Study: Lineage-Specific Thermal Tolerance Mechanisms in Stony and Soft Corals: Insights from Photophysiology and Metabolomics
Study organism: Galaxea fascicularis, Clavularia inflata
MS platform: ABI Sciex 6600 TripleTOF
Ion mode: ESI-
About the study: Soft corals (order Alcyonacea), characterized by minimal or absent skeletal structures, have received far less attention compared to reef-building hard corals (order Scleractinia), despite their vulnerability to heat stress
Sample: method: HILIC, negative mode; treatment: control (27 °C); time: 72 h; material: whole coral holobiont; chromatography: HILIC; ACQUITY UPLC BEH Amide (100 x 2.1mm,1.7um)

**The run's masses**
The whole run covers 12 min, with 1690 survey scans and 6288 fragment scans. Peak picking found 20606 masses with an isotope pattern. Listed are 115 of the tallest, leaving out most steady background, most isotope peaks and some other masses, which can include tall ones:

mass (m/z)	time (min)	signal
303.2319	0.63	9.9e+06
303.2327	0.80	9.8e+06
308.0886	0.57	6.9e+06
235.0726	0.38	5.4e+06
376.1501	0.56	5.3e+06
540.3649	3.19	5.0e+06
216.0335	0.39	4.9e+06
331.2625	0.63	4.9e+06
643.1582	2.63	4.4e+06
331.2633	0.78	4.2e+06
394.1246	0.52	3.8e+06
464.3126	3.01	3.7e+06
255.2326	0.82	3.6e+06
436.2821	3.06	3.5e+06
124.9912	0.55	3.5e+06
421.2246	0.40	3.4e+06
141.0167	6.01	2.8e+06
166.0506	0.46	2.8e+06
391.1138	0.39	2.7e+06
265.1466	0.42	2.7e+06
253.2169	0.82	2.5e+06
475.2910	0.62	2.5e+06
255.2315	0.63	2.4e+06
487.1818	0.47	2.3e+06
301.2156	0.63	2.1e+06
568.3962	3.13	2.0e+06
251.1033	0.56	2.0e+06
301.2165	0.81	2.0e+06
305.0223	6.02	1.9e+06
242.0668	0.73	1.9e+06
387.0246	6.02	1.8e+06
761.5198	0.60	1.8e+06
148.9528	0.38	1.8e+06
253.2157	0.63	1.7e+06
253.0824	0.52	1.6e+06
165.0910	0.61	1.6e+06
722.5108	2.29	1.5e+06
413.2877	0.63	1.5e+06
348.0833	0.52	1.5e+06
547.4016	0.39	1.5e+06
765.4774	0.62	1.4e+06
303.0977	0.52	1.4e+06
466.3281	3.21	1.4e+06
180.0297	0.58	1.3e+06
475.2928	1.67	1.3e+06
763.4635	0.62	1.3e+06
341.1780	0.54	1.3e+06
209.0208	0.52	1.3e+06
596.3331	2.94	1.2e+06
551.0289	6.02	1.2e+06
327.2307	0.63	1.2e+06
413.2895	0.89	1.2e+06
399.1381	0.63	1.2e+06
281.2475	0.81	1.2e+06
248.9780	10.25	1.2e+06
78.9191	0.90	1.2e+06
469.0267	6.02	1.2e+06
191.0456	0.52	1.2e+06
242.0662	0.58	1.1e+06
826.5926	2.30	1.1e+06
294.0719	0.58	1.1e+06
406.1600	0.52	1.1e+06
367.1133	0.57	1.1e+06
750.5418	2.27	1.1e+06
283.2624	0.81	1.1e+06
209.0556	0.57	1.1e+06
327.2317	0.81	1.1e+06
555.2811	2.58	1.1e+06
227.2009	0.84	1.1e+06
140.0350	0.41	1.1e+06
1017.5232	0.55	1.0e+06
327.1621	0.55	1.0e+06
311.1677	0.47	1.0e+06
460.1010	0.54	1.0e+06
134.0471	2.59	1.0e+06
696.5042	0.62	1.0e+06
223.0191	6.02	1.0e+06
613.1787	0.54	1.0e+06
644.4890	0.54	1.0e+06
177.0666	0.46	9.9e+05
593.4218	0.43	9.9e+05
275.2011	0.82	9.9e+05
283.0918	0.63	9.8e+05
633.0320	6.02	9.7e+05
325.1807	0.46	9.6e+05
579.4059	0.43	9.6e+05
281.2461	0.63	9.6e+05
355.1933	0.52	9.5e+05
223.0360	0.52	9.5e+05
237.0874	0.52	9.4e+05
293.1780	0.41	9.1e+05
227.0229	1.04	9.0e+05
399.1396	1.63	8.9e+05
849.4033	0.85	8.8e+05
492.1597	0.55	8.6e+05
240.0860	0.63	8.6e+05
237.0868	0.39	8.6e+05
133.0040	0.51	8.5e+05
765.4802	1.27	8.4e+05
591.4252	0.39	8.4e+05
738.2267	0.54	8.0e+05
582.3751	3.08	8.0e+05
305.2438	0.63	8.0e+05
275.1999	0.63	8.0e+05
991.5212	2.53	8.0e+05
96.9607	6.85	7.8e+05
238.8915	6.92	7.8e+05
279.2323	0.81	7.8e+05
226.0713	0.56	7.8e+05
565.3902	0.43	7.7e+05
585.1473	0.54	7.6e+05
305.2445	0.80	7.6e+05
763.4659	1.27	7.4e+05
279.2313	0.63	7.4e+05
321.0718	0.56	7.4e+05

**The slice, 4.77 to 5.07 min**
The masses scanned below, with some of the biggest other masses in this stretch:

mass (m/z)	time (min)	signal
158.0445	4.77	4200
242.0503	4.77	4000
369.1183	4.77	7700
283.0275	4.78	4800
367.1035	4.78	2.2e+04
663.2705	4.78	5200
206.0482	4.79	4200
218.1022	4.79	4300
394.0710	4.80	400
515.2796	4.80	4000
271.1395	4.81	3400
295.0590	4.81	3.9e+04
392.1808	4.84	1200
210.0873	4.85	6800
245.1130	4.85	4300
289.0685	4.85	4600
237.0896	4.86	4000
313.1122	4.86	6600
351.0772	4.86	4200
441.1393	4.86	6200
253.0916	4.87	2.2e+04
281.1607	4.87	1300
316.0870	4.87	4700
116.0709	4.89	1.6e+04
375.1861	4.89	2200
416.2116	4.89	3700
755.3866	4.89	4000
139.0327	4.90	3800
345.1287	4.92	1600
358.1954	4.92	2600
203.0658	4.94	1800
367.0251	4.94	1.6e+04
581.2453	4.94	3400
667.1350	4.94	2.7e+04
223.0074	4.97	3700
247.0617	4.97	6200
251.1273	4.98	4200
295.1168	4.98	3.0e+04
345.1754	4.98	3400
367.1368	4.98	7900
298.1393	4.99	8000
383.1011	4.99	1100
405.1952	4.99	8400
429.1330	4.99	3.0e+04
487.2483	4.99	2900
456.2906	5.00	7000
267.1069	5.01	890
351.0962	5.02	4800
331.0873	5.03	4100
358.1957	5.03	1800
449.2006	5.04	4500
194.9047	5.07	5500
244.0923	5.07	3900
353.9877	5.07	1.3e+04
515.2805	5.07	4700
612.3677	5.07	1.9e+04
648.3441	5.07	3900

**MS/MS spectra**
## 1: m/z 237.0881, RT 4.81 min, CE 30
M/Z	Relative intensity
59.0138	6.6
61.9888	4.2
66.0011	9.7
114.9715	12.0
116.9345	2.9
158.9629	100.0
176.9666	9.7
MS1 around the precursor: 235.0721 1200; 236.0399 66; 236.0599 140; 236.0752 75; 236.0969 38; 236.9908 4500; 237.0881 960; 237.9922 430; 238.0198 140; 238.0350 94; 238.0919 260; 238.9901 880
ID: Ion formula probably C11H13N2O4-. Some main peaks are unassigned, so the spectrum may be mixed. The spectrum may be mixed.

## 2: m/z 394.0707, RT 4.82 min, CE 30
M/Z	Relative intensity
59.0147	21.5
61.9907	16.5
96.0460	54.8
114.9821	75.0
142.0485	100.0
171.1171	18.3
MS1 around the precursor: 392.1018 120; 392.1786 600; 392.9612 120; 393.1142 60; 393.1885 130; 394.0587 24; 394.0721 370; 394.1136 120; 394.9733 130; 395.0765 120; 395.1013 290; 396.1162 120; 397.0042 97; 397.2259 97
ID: Fragments with one fitting formula: 59.0147 C2H3O2-. Tentative formulas, best first: C16H18N3O5P2-, score 0.10. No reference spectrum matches.

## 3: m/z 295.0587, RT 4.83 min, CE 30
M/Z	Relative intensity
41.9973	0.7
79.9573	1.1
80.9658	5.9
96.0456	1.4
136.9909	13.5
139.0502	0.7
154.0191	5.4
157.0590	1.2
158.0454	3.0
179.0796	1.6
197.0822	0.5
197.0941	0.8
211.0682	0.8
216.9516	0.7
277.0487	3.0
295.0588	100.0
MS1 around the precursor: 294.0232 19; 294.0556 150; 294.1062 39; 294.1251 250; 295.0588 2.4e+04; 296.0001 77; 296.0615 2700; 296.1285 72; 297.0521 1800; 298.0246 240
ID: Ion formula probably C9H15N2O7S-. Estimated probability 0.50.
Annotated peaks:
295.0588 = C9H15N2O7S- (precursor)
277.0487 = C9H13N2O6S- loss of H2O
197.0941 = C9H13N2O3- loss of H2O4S
158.0454 = C6H8NO4-
154.0191 = C3H8NO4S-
139.0502 = C6H7N2O2-
136.9909 = C3H5O4S-
96.0456 = C5H6NO-
80.9658 = HO3S-
41.9973 = CNO-

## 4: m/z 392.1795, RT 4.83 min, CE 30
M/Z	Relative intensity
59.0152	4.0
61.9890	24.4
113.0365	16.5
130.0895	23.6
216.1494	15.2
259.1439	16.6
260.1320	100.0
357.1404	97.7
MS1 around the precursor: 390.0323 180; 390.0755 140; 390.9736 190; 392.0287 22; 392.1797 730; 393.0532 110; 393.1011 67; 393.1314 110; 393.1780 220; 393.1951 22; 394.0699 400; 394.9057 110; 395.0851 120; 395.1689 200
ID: Neutral losses: H2O + NH3 to 357.1404, C6H8O6 to 216.1494. No formula scored well. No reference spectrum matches.

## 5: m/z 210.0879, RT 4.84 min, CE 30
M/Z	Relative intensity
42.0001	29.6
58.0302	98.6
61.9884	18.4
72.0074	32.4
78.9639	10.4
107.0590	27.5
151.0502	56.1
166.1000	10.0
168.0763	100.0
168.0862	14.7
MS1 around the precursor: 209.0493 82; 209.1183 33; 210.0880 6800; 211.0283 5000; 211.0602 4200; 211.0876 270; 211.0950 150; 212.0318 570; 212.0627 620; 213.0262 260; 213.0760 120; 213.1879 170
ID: Composition C9H12N3O3-; not identified further. Estimated probability 1.00. Class: Carboxylic acids and derivatives.
Annotated peaks:
168.0763 = C7H10N3O2- loss of C2H2O
166.1000 = C8H12N3O- loss of CO2
151.0502 = C7H7N2O2- loss of C2H5NO
72.0074 = C2H2NO2-
58.0302 = C2H4NO-
42.0001 = CNO-

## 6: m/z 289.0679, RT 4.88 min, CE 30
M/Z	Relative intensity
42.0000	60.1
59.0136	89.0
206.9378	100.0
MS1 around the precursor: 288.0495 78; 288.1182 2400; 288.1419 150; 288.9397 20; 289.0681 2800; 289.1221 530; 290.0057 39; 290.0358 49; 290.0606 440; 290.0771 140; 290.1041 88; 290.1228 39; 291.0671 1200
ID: Composition C9H18ClO8-; not identified further. Another ion of the same compound would help confirm this. Some main peaks are unassigned, so the spectrum may be mixed.

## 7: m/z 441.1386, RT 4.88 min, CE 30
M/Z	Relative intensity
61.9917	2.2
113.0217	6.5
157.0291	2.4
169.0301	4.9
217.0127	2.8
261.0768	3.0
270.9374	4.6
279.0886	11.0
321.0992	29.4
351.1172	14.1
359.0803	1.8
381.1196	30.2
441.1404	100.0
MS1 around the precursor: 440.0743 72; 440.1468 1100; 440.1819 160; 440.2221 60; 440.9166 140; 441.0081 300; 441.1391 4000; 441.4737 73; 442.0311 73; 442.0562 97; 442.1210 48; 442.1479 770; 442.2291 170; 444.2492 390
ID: Composition C20H25O11-; not identified further. Estimated probability 0.96.
Annotated peaks:
441.1404 = C20H25O11- (precursor)
381.1196 = C18H21O9- loss of C2H4O2
359.0803 = C18H15O8-
321.0992 = C16H17O7-
279.0886 = C14H15O6-
261.0768 = C14H13O5-

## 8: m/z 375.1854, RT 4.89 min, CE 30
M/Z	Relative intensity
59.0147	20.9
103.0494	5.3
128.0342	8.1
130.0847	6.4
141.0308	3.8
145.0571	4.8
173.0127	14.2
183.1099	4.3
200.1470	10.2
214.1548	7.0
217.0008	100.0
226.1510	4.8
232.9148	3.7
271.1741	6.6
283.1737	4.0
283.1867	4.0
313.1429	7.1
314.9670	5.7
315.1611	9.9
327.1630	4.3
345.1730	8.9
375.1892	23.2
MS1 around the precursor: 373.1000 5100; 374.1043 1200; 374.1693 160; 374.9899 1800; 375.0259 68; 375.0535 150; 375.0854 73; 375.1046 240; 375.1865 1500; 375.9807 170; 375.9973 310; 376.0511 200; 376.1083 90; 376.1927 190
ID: Fragments with one fitting formula: 103.0494 C3H7N2O2-, 59.0147 C2H3O2-. No formula scored well. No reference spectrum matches. The spectrum may be mixed.

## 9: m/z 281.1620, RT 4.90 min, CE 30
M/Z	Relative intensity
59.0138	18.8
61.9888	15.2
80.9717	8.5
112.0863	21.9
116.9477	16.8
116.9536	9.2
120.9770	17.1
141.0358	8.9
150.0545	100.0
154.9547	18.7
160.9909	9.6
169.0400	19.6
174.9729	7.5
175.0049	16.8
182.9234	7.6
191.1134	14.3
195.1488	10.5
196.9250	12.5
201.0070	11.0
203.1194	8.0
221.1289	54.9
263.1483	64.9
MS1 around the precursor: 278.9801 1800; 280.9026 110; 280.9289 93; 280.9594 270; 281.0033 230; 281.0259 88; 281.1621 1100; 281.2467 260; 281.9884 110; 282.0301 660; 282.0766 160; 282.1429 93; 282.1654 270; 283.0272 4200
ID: Tentative formulas, best first: C13H21N4O3-, score 0.79. If C13H21N4O3-: assigned product ions: 263.1483 C13H19N4O2-, 221.1289 C12H17N2O2-, 203.1194 C12H15N2O-, 195.1488 C11H19N2O-, 191.1134 C6H15N4O3-, 112.0863 C5H10N3-, 59.0138 C2H3O2-. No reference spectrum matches.

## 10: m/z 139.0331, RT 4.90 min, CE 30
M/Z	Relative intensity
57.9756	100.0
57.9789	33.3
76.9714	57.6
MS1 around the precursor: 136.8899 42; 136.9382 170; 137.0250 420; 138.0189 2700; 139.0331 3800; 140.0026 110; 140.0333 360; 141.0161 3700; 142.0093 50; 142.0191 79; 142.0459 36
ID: C6H7N2S-; most likely C6H8N2S as [M-H]-. No structure assigned. Estimated probability 0.91.
Annotated peaks:
57.9756 = CNS- loss of C5H7N

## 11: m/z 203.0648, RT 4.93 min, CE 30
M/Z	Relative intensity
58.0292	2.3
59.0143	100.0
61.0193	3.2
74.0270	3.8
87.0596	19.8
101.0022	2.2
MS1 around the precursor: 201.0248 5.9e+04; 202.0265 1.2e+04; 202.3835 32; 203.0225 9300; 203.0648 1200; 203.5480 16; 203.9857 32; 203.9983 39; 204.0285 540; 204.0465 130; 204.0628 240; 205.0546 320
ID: C7H11N2O5-; most likely C7H12N2O5 as [M-H]-. No structure assigned. Estimated probability 0.84. The spectrum may be mixed.
Annotated peaks:
59.0143 = C2H3O2-

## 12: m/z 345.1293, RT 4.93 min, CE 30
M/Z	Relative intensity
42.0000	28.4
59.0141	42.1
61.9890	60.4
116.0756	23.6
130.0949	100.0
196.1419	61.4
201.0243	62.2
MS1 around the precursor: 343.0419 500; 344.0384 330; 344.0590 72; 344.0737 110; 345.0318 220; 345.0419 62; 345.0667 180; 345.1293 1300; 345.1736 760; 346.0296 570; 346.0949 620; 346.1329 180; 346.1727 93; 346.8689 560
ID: Ion formula probably C14H21N2O8-.

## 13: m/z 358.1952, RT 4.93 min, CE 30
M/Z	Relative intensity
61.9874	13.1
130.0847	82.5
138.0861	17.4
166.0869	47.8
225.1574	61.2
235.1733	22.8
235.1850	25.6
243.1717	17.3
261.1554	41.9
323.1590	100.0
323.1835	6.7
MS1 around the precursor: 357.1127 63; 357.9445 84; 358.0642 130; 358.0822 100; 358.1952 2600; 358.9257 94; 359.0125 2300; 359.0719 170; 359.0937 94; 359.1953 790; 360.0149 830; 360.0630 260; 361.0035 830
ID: Composition C16H28N3O6-; not identified further. Estimated probability 0.97. Class: Polypeptides. A better scan would help confirm this.
Annotated peaks:
323.1590 = C16H23N2O5- loss of H2O + NH3
243.1717 = C12H23N2O3-
166.0869 = C9H12NO2-

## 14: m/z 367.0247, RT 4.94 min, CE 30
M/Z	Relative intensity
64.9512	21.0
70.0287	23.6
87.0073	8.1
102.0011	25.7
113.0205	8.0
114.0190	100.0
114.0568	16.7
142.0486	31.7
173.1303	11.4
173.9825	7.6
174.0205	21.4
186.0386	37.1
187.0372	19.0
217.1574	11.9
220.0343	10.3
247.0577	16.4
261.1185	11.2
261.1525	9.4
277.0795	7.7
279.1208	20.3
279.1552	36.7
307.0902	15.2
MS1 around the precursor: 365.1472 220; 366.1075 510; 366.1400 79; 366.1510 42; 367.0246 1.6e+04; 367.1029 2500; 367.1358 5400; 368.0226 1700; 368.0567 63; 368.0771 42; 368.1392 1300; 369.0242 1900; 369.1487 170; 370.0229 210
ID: Fragments with one fitting formula: 114.0568 C5H8NO2-, 114.0190 C4H4NO3-, 87.0073 C3H3O3-, 70.0287 C3H4NO-. No formula scored well. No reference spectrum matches.

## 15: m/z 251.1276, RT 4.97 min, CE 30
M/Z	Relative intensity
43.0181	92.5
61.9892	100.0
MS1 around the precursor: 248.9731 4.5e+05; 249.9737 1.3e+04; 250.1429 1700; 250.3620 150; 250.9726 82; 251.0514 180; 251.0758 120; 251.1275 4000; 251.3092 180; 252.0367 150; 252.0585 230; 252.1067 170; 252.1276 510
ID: Ion formula probably C14H19O4-. May be an in-source fragment.

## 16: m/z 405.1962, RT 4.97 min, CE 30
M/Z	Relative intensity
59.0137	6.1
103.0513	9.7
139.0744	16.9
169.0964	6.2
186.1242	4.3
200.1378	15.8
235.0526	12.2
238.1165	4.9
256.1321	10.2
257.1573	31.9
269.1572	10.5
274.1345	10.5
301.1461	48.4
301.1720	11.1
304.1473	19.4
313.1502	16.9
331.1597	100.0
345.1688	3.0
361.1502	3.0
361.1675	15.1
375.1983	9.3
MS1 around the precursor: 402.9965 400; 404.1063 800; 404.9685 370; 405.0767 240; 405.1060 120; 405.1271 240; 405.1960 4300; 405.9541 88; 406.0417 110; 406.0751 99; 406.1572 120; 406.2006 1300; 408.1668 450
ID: Fragments with one fitting formula: 59.0137 C2H3O2-. Tentative formulas, best first: C20H29N4O3S-, score 0.22. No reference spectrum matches.

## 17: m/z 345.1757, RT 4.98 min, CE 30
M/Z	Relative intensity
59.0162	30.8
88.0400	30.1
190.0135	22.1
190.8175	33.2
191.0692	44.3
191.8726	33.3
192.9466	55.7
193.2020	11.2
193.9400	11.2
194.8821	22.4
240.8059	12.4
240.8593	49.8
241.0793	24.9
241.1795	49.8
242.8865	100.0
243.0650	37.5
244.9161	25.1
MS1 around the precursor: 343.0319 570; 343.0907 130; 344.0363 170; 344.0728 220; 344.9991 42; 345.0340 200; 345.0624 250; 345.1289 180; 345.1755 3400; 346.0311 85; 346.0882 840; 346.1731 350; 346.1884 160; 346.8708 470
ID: Ion formula probably C14H25N4O6-. A better scan would help confirm this. Some main peaks are unassigned, so the spectrum may be mixed.

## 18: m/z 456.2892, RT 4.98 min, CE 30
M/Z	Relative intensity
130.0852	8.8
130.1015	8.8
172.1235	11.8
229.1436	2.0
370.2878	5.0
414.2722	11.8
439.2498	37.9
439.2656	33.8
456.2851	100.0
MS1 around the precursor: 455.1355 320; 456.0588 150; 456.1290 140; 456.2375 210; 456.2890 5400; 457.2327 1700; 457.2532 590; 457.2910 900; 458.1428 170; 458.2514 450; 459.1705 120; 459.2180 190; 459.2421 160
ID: Neutral losses: NH3 to 439.2656, C3H2O3 to 370.2878. No formula scored well. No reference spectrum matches.

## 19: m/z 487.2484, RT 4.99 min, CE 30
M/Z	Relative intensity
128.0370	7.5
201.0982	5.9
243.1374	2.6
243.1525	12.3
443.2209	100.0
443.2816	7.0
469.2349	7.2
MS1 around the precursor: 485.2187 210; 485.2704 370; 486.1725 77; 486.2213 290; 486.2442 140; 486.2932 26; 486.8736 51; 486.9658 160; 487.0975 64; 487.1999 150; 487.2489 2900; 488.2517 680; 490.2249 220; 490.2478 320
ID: No formula scored well. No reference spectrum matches.

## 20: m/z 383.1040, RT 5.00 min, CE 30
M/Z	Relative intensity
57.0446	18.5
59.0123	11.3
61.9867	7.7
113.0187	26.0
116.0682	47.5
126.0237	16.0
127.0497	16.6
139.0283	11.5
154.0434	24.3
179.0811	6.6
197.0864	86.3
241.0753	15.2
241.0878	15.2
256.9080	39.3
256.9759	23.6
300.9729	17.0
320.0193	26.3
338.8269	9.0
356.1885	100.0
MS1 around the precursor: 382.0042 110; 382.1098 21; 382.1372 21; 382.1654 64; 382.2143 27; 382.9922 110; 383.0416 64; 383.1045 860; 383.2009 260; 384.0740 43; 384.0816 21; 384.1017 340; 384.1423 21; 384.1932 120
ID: Fragments with one fitting formula: 59.0123 C2H3O2-, 57.0446 C2H5N2-. No formula scored well. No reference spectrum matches.

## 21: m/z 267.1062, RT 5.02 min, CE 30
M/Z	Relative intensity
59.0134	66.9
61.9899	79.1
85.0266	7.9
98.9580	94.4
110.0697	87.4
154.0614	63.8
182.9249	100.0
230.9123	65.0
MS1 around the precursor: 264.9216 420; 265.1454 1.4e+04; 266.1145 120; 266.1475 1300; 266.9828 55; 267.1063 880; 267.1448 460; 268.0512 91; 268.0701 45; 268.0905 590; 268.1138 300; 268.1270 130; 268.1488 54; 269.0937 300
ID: Ion formula probably C11H15N4O4-. A better scan would help confirm this.

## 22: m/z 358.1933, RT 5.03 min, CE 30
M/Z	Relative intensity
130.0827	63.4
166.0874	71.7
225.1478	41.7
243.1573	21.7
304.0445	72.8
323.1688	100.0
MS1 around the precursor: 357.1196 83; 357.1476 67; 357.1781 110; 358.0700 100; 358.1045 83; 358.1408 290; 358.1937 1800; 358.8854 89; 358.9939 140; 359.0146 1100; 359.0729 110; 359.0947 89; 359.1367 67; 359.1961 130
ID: Composition C16H28N3O6-; not identified further. A better scan would help confirm this.

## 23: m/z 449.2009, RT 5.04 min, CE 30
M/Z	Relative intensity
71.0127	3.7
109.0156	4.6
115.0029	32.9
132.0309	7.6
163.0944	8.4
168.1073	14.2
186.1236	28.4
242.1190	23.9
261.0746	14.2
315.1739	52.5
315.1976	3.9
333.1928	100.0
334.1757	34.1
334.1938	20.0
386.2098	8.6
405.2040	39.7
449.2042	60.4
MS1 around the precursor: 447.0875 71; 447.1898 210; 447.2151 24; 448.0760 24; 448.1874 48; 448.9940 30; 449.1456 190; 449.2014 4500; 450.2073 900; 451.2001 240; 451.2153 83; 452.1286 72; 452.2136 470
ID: C21H29N4O7-; most likely C21H30N4O7 as [M-H]-. No structure assigned. Estimated probability 0.95. Class: Polypeptides.
Annotated peaks:
449.2042 = C21H29N4O7- (precursor)
334.1757 = C17H24N3O4-
315.1739 = C18H23N2O3-
242.1190 = C15H16NO2-
186.1236 = C8H16N3O2-
132.0309 = C4H6NO4-
115.0029 = C4H3O4-

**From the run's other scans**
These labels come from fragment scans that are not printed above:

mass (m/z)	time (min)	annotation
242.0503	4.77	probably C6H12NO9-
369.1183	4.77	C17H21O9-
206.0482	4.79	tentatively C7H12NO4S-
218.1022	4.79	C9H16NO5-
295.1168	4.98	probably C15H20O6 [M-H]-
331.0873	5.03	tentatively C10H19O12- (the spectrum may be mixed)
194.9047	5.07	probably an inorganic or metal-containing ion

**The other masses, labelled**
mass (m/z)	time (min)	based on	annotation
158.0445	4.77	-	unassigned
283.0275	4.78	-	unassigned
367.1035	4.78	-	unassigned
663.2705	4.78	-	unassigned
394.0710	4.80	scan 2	unassigned
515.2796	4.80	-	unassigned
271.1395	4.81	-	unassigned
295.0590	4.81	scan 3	tentatively C9H15N2O7S-
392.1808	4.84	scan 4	unassigned
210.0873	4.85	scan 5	C9H12N3O3-
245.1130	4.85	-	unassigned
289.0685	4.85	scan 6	probably C9H18ClO8- (the spectrum may be mixed), which with 253.0916, 313.1122 and 316.0870 fits [M+Cl]- of C9H18O8
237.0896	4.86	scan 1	tentatively C11H13N2O4- (the spectrum may be mixed)
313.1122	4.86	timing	probably [M+CH3COO]- of the molecule that gives 289.0685 (C9H18O8)
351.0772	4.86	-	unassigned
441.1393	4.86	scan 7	C20H25O11-
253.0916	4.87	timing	probably [M-H]- of the molecule that gives 289.0685 (C9H18O8)
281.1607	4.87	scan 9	unassigned
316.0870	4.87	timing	probably [M+NO3]- of the molecule that gives 289.0685 (C9H18O8)
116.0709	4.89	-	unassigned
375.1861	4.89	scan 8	unassigned
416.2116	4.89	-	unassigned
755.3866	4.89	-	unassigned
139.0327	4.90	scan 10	probably C6H8N2S [M-H]-
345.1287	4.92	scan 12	tentatively C14H21N2O8-
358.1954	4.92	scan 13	probably C16H28N3O6-
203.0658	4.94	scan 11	probably C7H12N2O5 [M-H]- (the spectrum may be mixed)
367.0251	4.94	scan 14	unassigned
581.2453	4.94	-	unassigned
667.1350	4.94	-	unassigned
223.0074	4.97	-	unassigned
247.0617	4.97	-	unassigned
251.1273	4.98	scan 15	tentatively C14H19O4-
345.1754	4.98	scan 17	tentatively C14H25N4O6- (the spectrum may be mixed)
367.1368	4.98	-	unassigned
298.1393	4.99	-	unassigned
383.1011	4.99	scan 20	unassigned
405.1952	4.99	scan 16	unassigned
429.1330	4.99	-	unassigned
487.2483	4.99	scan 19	unassigned
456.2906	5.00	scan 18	unassigned
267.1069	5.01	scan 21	tentatively C11H15N4O4-
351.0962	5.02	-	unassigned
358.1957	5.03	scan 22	probably C16H28N3O6-
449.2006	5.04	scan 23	probably C21H30N4O7 [M-H]-
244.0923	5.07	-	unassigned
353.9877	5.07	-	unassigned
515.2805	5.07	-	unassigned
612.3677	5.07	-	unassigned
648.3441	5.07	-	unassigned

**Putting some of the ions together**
- At 4.85 min, 4 masses probably come from one molecule, C9H18O8: 289.0685 [M+Cl]-, 253.0916 [M-H]-, 313.1122 [M+CH3COO]- and 316.0870 [M+NO3]-.